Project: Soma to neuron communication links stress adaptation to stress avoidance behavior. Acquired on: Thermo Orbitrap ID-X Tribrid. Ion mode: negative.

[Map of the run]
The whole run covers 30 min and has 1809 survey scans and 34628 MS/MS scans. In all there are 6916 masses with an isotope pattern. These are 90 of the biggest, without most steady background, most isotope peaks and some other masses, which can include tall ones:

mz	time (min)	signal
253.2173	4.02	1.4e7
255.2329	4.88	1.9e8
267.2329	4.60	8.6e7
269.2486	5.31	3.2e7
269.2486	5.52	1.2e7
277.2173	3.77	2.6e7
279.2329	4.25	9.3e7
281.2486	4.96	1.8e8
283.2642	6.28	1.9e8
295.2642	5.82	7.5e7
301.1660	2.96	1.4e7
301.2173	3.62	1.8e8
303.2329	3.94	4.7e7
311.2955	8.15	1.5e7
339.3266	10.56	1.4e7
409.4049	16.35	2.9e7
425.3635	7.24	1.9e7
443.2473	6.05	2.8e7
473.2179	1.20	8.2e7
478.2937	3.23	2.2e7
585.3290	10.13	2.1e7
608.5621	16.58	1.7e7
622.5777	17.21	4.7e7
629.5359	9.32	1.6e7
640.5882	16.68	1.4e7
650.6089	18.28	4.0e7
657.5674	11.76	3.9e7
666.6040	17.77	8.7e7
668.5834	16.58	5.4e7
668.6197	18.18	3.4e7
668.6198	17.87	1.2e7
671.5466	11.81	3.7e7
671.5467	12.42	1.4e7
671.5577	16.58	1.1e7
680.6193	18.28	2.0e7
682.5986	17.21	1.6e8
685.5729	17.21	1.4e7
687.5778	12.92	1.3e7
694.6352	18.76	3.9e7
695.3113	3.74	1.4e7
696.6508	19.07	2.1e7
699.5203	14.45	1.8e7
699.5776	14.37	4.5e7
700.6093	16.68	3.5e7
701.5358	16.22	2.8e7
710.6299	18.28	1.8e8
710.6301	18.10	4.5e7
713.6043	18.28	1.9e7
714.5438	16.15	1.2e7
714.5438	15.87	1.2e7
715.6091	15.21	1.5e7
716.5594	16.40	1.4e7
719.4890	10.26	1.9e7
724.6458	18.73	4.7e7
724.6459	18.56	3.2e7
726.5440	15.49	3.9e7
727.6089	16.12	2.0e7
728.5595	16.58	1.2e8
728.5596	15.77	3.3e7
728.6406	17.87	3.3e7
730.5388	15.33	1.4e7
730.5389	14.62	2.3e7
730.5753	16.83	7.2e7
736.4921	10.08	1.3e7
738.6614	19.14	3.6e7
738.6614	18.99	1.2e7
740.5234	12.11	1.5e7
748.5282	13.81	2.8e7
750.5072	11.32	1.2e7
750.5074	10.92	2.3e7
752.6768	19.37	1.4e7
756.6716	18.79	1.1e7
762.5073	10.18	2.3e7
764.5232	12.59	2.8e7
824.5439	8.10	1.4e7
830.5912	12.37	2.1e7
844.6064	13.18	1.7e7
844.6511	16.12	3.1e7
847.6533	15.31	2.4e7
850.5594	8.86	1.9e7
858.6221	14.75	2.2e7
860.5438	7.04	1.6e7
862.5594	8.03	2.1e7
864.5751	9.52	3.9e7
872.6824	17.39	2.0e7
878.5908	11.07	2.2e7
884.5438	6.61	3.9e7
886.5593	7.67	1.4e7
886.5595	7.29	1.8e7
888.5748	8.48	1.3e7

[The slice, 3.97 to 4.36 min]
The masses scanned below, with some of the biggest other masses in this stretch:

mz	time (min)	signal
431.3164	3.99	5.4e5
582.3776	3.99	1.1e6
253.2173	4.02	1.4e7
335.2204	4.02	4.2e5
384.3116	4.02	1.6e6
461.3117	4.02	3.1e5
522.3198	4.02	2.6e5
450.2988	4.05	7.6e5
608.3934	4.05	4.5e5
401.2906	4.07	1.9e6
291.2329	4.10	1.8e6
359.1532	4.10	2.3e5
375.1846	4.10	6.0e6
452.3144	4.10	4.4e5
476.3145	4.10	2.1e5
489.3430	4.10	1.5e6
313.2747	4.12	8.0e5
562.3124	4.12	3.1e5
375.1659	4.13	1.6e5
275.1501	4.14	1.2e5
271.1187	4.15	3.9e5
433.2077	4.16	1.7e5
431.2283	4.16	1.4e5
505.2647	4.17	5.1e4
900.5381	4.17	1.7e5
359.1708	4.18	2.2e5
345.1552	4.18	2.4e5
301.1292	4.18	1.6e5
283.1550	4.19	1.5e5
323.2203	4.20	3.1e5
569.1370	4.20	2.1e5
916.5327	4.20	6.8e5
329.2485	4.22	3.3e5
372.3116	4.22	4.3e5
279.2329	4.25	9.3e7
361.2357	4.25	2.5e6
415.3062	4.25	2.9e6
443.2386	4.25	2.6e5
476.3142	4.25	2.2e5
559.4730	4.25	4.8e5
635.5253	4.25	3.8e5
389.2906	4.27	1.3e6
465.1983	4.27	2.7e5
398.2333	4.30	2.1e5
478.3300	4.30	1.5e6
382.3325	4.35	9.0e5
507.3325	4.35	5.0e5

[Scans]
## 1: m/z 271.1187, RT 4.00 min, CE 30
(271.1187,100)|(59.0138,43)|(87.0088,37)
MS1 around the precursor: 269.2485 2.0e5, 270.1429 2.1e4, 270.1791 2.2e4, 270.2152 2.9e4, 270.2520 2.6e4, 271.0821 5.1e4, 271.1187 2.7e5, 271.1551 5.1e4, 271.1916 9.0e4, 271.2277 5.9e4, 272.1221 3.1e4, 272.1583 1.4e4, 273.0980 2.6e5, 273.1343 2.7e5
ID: Composition C13H19O6-; not identified further. Estimated probability 0.98.
Assigned peaks: m/z 271.1187 C13H19O6- precursor; m/z 87.0088 C3H3O3- loss of C10H16O3; m/z 59.0138 C2H3O2-

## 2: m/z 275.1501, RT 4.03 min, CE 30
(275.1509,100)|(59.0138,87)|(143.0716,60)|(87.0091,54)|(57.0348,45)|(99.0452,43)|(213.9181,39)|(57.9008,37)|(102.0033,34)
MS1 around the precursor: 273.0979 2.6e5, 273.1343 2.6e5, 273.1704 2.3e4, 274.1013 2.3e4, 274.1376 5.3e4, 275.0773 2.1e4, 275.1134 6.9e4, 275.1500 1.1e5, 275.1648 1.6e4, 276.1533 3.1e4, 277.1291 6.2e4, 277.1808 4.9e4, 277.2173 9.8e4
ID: Composition C13H23O6-; not identified further. Estimated probability 0.99.
Assigned peaks: m/z 275.1509 C13H23O6- precursor; m/z 143.0716 C7H11O3- loss of C6H12O3; m/z 99.0452 C5H7O2- loss of C8H16O4; m/z 87.0091 C3H3O3- loss of C10H20O3; m/z 59.0138 C2H3O2-; m/z 57.0348 C3H5O-

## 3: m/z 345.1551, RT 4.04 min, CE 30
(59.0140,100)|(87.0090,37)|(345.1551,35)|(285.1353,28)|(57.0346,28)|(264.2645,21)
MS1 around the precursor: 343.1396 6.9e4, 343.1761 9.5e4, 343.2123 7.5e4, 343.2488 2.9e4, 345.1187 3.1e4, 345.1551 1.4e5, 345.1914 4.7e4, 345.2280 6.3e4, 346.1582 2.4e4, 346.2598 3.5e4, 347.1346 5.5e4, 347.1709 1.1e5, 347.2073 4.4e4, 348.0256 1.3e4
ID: Composition C16H25O8-; not identified further. Estimated probability 0.99.
Assigned peaks: m/z 345.1551 C16H25O8- precursor; m/z 285.1353 C14H21O6- loss of C2H4O2; m/z 87.0090 C3H3O3-; m/z 59.0140 C2H3O2-; m/z 57.0346 C3H5O-

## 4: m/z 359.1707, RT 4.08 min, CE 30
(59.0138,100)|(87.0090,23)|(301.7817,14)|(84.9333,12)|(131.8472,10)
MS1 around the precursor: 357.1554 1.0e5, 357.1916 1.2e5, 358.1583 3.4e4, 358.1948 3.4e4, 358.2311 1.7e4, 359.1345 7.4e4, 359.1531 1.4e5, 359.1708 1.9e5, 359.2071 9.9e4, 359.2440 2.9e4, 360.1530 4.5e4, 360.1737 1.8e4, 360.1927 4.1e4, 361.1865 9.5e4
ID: Composition C17H27O8-; not identified further. Estimated probability 0.93.
Assigned peaks: m/z 87.0090 C3H3O3-; m/z 59.0138 C2H3O2-

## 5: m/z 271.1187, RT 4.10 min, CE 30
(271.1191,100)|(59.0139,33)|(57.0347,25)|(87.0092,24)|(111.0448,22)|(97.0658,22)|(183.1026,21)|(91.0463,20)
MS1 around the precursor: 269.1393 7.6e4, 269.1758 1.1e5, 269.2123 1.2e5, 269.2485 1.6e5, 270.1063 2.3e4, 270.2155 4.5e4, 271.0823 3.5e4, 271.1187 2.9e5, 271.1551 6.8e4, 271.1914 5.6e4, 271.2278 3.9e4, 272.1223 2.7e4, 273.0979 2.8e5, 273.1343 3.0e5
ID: Composition C13H19O6-; not identified further. Estimated probability 0.98.
Assigned peaks: m/z 271.1191 C13H19O6- precursor; m/z 183.1026 C10H15O3- loss of C3H4O3; m/z 111.0448 C6H7O2- loss of C7H12O4; m/z 97.0658 C6H9O- loss of C7H10O5; m/z 87.0092 C3H3O3- loss of C10H16O3; m/z 59.0139 C2H3O2-; m/z 57.0347 C3H5O-

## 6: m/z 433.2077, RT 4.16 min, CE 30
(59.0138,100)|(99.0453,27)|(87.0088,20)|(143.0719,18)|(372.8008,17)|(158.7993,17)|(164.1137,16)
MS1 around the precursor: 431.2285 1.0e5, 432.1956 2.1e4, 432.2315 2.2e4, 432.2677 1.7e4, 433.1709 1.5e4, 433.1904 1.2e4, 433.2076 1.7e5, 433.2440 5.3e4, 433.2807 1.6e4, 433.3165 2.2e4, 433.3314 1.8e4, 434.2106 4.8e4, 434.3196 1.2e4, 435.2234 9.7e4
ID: Composition C20H33O10-; not identified further. Estimated probability 0.97.
Assigned peaks: m/z 143.0719 C7H11O3-; m/z 99.0453 C5H7O2-; m/z 87.0088 C3H3O3-; m/z 59.0138 C2H3O2-

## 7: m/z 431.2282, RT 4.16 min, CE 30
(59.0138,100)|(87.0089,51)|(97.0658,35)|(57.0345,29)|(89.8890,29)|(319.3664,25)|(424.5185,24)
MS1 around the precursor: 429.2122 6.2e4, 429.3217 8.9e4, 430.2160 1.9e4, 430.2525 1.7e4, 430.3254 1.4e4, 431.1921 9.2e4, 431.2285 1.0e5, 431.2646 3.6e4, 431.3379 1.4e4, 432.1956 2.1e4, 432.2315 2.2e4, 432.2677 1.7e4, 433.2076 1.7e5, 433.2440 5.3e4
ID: Composition C21H35O9-; not identified further. Estimated probability 1.00.
Assigned peaks: m/z 97.0658 C6H9O-; m/z 87.0089 C3H3O3-; m/z 59.0138 C2H3O2-; m/z 57.0345 C3H5O-

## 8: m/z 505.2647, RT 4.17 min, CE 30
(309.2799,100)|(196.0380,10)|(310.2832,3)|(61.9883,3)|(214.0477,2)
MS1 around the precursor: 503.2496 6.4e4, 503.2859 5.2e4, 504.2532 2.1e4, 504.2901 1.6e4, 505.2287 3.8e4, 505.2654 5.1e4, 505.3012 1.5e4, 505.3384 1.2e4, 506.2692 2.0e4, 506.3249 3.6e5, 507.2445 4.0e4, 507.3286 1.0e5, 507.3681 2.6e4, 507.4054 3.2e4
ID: Best ion formula, uncertain: C24H41O11-. Another ion of the same compound would help confirm this. Estimated probability 0.52. The spectrum may be mixed.
Assigned peaks: m/z 309.2799 C20H37O2- loss of C4H4O9

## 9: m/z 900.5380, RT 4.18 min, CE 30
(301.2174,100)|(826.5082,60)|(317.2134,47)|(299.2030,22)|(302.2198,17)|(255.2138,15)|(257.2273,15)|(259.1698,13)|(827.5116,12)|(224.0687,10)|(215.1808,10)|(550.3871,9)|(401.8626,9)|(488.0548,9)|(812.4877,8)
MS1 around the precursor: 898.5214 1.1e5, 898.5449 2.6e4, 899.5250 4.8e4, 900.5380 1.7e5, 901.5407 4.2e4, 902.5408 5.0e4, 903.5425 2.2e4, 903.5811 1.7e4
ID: Lipid PC 40:10;O (C48H76NO9P, [M+CH3COO]-); chains and positions are not fixed. Estimated probability 0.92.
Assigned peaks: m/z 812.4877 C46H71NO9P- loss of C4H8O2; m/z 550.3871 C28H57NO7P-; m/z 301.2174 C20H29O2-; m/z 259.1698 C17H23O2-; m/z 257.2273 C19H29-; m/z 224.0687 C7H15NO5P-; m/z 215.1808 C16H23-

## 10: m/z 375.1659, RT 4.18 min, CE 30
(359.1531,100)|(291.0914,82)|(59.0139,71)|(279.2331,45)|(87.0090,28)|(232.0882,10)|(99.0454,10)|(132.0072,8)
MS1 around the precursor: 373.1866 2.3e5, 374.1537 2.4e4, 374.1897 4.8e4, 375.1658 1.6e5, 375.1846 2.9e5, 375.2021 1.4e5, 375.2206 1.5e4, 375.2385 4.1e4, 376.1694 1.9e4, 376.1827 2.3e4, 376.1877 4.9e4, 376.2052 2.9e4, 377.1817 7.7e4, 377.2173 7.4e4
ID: Best ion formula, uncertain: C17H27O9-. Another ion of the same compound would help confirm this. Some main peaks are unassigned, so the spectrum may be mixed. The spectrum may be mixed.

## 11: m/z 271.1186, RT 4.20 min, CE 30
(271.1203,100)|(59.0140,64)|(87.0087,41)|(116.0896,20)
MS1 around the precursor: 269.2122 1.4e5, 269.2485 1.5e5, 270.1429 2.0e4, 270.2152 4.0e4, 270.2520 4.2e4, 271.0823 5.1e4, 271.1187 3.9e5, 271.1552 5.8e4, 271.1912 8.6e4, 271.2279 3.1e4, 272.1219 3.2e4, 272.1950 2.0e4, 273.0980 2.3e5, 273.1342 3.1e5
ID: Best ion formula, uncertain: C13H19O6-. Estimated probability 0.74.
Assigned peaks: m/z 271.1203 C13H19O6- precursor; m/z 87.0087 C3H3O3- loss of C10H16O3; m/z 59.0140 C2H3O2-

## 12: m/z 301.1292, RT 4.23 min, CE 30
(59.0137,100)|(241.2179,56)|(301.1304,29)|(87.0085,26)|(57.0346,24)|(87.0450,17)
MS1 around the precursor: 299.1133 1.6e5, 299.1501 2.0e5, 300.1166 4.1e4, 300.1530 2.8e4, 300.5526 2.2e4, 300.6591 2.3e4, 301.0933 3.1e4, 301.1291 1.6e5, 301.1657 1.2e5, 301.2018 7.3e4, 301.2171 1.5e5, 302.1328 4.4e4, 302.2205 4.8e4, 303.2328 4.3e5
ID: Best ion formula, uncertain: C14H21O7-. Estimated probability 0.64. The spectrum may be mixed.
Assigned peaks: m/z 301.1304 C14H21O7- precursor; m/z 87.0450 C4H7O2-; m/z 87.0085 C3H3O3-; m/z 59.0137 C2H3O2-; m/z 57.0346 C3H5O-

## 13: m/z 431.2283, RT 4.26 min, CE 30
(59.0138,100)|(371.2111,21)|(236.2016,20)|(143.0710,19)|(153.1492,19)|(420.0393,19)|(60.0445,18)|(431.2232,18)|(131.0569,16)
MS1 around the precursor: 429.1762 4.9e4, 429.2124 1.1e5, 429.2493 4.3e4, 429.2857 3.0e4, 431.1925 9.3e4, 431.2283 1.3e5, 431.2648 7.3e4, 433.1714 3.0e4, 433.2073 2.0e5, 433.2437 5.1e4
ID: Best ion formula, uncertain: C21H35O9-. This scan alone may not settle the call. Estimated probability 0.85. The spectrum may be mixed.
Assigned peaks: m/z 143.0710 C7H11O3-; m/z 59.0138 C2H3O2-

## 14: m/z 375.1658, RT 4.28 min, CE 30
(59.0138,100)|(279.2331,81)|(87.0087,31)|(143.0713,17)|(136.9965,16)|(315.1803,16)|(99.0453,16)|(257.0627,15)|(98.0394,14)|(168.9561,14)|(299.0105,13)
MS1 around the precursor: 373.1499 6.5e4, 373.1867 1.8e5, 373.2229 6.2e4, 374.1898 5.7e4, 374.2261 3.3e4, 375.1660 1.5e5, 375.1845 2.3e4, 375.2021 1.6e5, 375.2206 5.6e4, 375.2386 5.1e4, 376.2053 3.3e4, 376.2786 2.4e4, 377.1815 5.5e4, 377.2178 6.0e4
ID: Composition C17H27O9-; not identified further. Another ion of the same compound would help confirm this. The spectrum may be mixed.

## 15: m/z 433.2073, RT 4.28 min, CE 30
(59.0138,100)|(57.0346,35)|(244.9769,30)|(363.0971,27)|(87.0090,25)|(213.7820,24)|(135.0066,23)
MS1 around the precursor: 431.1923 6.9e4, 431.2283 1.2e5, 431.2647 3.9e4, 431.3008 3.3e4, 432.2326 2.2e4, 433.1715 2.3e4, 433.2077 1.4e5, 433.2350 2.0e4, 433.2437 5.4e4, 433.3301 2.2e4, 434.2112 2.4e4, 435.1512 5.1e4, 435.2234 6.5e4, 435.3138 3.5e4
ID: Composition C20H33O10-; not identified further. This scan alone may not settle the call. Estimated probability 0.95.
Assigned peaks: m/z 87.0090 C3H3O3-; m/z 59.0138 C2H3O2-; m/z 57.0346 C3H5O-

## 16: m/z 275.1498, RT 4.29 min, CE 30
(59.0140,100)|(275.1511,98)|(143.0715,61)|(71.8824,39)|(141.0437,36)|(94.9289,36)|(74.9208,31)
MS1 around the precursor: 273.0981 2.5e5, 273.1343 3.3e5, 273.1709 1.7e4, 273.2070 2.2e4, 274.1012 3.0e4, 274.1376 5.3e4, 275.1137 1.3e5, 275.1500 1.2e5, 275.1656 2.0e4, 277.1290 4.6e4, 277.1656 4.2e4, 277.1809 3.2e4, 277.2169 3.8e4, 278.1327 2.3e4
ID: Best ion formula, uncertain: C13H23O6-. Estimated probability 0.74. The spectrum may be mixed.
Assigned peaks: m/z 275.1511 C13H23O6- precursor; m/z 143.0715 C7H11O3- loss of C6H12O3; m/z 59.0140 C2H3O2-

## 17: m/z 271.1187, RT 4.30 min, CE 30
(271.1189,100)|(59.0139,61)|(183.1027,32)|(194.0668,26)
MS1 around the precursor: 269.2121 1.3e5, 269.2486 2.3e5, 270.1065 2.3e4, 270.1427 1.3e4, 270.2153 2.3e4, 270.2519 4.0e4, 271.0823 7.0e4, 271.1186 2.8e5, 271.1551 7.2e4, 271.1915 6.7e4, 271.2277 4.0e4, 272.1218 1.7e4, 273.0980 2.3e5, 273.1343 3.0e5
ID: Best ion formula, uncertain: C13H19O6-. Estimated probability 0.64.
Assigned peaks: m/z 271.1189 C13H19O6- precursor; m/z 183.1027 C10H15O3- loss of C3H4O3; m/z 59.0139 C2H3O2-

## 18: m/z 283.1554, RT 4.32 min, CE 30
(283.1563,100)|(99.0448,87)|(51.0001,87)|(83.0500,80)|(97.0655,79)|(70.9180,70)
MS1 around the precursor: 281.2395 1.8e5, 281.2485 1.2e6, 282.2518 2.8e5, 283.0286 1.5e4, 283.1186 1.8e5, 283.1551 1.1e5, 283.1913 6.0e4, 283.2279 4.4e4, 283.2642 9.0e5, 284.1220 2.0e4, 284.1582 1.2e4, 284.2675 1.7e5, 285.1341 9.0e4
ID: Composition C15H23O5-; not identified further. This scan alone may not settle the call. Estimated probability 0.98. The spectrum may be mixed.
Assigned peaks: m/z 283.1563 C15H23O5- precursor; m/z 99.0448 C5H7O2- loss of C10H16O3; m/z 97.0655 C6H9O- loss of C9H14O4; m/z 83.0500 C5H7O-

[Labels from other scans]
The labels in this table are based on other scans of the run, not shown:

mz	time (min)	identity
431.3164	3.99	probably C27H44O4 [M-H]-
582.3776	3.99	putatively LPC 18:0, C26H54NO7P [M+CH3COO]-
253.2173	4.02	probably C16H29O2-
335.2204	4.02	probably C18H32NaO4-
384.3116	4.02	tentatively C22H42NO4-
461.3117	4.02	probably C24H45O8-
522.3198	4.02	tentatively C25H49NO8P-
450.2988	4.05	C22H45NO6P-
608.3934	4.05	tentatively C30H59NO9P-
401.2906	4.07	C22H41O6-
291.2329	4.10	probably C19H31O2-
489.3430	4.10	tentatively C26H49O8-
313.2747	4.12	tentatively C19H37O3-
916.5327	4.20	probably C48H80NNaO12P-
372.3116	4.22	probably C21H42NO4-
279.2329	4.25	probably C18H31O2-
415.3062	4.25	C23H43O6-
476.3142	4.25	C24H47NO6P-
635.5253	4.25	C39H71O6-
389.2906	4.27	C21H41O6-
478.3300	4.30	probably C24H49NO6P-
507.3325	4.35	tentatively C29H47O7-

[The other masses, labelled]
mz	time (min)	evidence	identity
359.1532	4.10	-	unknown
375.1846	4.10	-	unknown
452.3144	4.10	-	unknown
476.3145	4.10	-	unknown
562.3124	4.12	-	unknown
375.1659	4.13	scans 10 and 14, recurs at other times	tentatively C17H27O9- (the spectrum may be mixed) (perhaps background, or a peak's tail)
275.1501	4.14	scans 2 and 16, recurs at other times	C13H23O6- (perhaps background, or a peak's tail)
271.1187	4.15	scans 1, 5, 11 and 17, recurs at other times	C13H19O6- (perhaps background, or a peak's tail)
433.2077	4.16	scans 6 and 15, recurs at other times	C20H33O10- (perhaps background, or a peak's tail)
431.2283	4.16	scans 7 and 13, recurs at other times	C21H35O9- (perhaps background, or a peak's tail)
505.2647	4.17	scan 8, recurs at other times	tentatively C24H41O11- (the spectrum may be mixed) (perhaps background, or a peak's tail)
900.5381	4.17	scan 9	PC 40:10;O, C48H76NO9P [M+CH3COO]-
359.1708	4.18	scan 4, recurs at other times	C17H27O8- (perhaps background, or a peak's tail)
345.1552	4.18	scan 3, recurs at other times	C16H25O8- (perhaps background, or a peak's tail)
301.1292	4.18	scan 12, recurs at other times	tentatively C14H21O7- (the spectrum may be mixed) (perhaps background, or a peak's tail)
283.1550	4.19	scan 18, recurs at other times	probably C15H23O5- (the spectrum may be mixed) (perhaps background, or a peak's tail)
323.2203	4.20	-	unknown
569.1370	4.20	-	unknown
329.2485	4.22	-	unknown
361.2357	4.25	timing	probably [M-H+CH3COONa]- of the molecule that gives 279.2329 (C18H32O2)
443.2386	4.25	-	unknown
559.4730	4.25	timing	probably [2M-H]- of the molecule that gives 279.2329 (C18H32O2)
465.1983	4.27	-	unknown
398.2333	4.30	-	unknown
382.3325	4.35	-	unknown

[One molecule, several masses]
- At 4.25 min, 3 masses probably come from one molecule, C18H32O2: 279.2329 [M-H]-, 361.2357 [M-H+CH3COONa]- and 559.4730 [2M-H]-.